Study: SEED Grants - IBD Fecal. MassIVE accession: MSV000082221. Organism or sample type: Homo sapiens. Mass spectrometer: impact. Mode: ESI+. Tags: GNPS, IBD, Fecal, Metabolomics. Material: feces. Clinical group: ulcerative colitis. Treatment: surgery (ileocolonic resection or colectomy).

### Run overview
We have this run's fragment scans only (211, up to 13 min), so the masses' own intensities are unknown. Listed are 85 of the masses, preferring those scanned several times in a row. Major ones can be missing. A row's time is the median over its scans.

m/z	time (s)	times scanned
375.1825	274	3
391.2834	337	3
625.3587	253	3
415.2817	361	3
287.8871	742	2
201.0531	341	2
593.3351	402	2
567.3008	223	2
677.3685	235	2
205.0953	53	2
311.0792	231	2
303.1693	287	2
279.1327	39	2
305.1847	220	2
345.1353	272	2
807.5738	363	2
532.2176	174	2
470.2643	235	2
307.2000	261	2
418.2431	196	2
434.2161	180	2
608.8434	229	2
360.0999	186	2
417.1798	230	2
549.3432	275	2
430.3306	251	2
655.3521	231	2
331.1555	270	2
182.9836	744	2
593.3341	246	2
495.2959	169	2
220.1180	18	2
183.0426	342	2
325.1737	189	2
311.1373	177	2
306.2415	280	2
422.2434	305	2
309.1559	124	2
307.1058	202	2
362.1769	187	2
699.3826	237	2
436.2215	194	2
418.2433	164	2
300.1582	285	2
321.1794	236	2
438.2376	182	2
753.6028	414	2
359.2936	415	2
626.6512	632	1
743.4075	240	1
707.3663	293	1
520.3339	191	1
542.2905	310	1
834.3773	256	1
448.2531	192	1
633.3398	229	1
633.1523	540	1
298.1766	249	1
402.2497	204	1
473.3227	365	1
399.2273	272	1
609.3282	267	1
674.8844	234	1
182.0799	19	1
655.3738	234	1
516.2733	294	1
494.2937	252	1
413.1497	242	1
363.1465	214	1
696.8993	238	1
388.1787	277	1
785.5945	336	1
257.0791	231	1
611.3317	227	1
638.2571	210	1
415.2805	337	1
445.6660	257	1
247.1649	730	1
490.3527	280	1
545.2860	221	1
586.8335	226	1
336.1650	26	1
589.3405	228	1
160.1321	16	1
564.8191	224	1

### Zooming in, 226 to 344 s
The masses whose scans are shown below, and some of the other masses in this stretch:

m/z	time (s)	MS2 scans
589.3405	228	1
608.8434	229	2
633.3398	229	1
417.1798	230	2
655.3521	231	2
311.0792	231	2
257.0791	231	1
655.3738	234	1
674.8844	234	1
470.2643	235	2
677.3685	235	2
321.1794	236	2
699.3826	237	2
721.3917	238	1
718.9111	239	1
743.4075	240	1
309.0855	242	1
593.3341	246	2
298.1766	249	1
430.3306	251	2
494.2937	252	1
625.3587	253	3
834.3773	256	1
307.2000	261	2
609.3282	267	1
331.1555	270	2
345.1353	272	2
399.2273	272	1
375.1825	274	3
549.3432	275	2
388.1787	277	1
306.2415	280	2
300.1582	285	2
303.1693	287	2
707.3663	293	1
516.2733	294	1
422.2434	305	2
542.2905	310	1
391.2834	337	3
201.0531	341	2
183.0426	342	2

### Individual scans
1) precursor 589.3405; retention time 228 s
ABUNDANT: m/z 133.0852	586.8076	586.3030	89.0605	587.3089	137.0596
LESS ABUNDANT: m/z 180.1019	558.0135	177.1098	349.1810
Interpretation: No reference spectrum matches. No formula scored well. Small ions: 137.0596 C8H9O2+, 133.0852 C6H13O3+.

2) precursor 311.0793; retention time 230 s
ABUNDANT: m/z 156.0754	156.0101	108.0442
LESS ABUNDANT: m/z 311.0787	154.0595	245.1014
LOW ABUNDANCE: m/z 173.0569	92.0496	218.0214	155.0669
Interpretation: [M+H]+ of C12H14N4O4S, probably Sulfadimethoxine, COc1cc(NS(=O)(=O)c2ccc(N)cc2)nc(OC)n1. (p = 0.79). Class: Benzene and substituted derivatives.
Candidates for C12H14N4O4S [M+H]+, with the chance of each: Sulfadimethoxine, COc1cc(NS(=O)(=O)c2ccc(N)cc2)nc(OC)n1 0.79; sulphamoprine, COc1cc(OC)nc(NS(=O)(=O)c2ccc(N)cc2)n1 0.09; Sulfadoxine, COc1ncnc(NS(=O)(=O)c2ccc(N)cc2)c1OC 0.05; none of these 0.07
Assigned peaks: 92.0496 = C6H6N+ (piece *c1ccc(N)cc1); 108.0442 = C6H6NO+; 154.0595 = C6H8N3O2+ (piece *Nc1cc(OC)nc(OC)n1); 156.0101 = C6H6NO2S+ (piece *S(=O)(=O)c1ccc(N)cc1); 156.0754 = C6H10N3O2+ (piece *Nc1cc(OC)nc(OC)n1); 218.0214 = C6H8N3O4S+ (piece *S(=O)(=O)Nc1cc(OC)nc(OC)n1); 245.1014 = C12H13N4O2+ (loss of H2O2S); 311.0787 = C12H15N4O4S+ precursor

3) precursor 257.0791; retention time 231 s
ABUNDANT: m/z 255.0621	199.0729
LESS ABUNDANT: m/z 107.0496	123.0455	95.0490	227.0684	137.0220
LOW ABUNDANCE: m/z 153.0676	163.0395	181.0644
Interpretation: Ion formula probably C15H13O4+. May be an in-source fragment. Some main peaks are unassigned, so the spectrum may be mixed.

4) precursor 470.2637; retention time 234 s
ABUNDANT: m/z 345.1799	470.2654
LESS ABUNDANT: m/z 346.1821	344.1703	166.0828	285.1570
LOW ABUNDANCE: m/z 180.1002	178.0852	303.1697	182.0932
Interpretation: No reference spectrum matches. Formula candidates: C26H36N3O5+, score 0.27.

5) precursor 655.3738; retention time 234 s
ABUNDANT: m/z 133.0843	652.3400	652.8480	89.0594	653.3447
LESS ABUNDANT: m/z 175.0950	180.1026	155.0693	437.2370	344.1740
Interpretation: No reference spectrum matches. No formula scored well. Small ions: 155.0693 C8H11O3+, 89.0594 C4H9O2+.

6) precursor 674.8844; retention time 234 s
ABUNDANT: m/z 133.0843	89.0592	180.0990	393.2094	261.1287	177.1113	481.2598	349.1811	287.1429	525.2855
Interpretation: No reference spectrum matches. No formula scored well. Small ions: 89.0592 C4H9O2+.

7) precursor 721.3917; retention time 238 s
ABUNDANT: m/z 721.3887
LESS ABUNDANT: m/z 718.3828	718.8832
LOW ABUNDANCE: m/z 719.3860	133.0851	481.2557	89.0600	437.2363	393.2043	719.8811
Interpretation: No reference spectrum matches. No formula scored well. Small ions: 133.0851 C6H13O3+.

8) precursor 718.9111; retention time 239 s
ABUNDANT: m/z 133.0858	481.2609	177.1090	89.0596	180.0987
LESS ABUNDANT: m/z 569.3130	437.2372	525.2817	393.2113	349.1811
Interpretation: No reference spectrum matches. No formula scored well. Small ions: 133.0858 C6H13O3+, 89.0596 C4H9O2+.

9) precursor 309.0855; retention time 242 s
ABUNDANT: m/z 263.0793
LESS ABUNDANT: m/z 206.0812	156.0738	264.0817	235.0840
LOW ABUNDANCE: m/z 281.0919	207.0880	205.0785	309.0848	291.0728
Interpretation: Ion formula probably C17H13N2O4+. This spectrum alone may not be enough to confirm it. (p = 0.58).
Candidates for C17H12N2O4 [M+H]+, with the chance of each: Flazin, O=C(O)c1cc2c([nH]c3ccccc32)c(-c2ccc(CO)o2)n1 0.23; Chaetominedione, O=c1[nH]c(=O)c(-c2ccc(CO)o2)c2[nH]c3ccccc3cc1-2 0.04; none of these 0.73
Assigned peaks: 235.0840 = C15H11N2O+ (loss of C2H2O3); 263.0793 = C16H11N2O2+ (loss of CH2O2); 309.0848 = C17H13N2O4+ precursor

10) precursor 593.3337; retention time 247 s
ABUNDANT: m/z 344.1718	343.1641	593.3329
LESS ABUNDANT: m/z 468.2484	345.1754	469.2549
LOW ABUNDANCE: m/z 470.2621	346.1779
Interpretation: Ion C33H45N4O6+, likely [M+H]+ of C33H44N4O6; structure open. (p = 0.73). Class: Tetrapyrroles and derivatives.
Candidates for C33H44N4O6 [M+H]+, with the chance of each: CCC1=C(C)C(Cc2[nH]c(C=C3N=C(CC4NC(=O)C(C)C4CC)C(C)=C3CCC(=O)O)c(CCC(=O)O)c2C)NC1=O (in silico) 0.16; none of these 0.84
Assigned peaks: 343.1641 = C19H23N2O4+; 344.1718 = C19H24N2O4+•; 469.2549 = C28H37O6+ (loss of C5H8N4); 470.2621 = C26H36N3O5+ (loss of C7H9NO); 593.3329 = C33H45N4O6+ precursor

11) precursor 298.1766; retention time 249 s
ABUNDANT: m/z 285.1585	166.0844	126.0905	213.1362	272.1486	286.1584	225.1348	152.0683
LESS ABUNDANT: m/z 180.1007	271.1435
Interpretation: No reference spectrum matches. No formula scored well. Small ions: 126.0905 C7H12NO+.

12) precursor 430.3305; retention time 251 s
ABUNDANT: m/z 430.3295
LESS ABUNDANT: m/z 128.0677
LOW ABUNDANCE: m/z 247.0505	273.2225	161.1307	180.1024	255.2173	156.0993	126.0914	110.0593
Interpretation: Ion formula probably C27H44NO3+.

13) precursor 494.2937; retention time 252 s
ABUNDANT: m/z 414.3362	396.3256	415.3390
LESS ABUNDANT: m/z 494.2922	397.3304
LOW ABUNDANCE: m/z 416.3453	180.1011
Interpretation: Ion formula probably C27H44NO5S+. A better scan would help confirm this.

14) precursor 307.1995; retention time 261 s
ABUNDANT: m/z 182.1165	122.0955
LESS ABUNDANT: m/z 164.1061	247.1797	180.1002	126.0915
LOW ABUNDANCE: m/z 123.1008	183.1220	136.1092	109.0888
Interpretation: Ion formula probably C17H27N2O3+. (p = 0.51).
Assigned peaks: 122.0955 = C8H12N+ (loss of C9H15NO3); 126.0915 = C7H12NO+ (loss of C10H15NO2); 164.1061 = C10H14NO+ (loss of C7H13NO2); 180.1002 = C10H14NO2+ (loss of C7H13NO); 182.1165 = C10H16NO2+ (loss of C7H11NO); 247.1797 = C15H23N2O+ (loss of C2H4O2)

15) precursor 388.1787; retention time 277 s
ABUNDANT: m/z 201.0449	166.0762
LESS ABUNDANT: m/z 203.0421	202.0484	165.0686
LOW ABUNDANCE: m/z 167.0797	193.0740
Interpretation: Ion C21H27ClN3O2+, likely [M+H]+ of C21H26ClN3O2; structure open. (p = 0.72).
Candidates for C21H26ClN3O2 [M+H]+, with the chance of each: NC(=O)COCCN1CCN(C(c2ccccc2)c2ccc(Cl)cc2)CC1 0.42; none of these 0.58
Assigned peaks: 165.0686 = C13H9+; 166.0762 = C13H10+•; 201.0449 = C13H10Cl+ (loss of C8H17N3O2)

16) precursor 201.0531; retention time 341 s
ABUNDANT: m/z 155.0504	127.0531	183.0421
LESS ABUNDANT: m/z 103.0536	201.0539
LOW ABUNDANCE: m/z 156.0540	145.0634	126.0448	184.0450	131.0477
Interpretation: Ion C12H9O3+, likely [M+H]+ of C12H8O3; structure open.

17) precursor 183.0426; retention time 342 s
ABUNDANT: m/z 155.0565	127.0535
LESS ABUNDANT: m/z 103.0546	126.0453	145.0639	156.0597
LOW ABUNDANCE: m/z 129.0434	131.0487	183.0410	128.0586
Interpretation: Elutes with scan 16, and the two masses fit one molecule, C12H8O3, as [M+H]+ there and [M+H-H2O]+ here. From this scan alone: Likely calcium adduct ion: CaC6H11N2O2+. (p = 0.54)

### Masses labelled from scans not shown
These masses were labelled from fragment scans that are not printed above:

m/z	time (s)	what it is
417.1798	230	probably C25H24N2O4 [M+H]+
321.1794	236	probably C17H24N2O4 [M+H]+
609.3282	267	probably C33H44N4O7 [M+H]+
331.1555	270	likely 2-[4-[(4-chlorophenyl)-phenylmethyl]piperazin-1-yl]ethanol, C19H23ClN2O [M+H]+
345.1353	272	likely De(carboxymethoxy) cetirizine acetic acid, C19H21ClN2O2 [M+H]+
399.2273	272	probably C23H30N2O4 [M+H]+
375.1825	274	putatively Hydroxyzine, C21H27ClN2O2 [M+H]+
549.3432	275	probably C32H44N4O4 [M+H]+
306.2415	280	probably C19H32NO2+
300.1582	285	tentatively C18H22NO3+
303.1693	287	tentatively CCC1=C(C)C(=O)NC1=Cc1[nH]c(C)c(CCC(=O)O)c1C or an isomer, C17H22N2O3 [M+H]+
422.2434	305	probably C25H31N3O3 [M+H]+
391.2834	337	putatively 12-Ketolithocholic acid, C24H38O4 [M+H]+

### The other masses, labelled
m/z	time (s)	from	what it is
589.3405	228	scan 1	unknown
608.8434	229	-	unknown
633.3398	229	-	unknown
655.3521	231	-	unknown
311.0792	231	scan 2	likely Sulfadimethoxine, C12H14N4O4S [M+H]+, often an added standard
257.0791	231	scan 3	tentatively C15H13O4+ (the spectrum may be mixed)
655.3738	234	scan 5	unknown
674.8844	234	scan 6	unknown
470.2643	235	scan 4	unknown
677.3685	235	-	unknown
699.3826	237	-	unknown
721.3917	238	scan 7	unknown
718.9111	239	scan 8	unknown
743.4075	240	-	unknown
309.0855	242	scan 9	tentatively C17H13N2O4+
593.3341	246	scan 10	probably C33H44N4O6 [M+H]+
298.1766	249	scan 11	unknown
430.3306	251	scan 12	tentatively C27H44NO3+
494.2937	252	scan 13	tentatively C27H44NO5S+
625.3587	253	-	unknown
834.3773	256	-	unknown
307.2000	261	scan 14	tentatively C17H27N2O3+
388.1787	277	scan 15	probably C21H26ClN3O2 [M+H]+
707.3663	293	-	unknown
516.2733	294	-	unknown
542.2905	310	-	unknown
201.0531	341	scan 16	probably C12H8O3 [M+H]+
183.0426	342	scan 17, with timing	probably [M+H-H2O]+ of the molecule that gives 201.0531 (C12H8O3)

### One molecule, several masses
- At 341 s, 2 masses probably come from one molecule, C12H8O3: 201.0531 [M+H]+ and 183.0426 [M+H-H2O]+.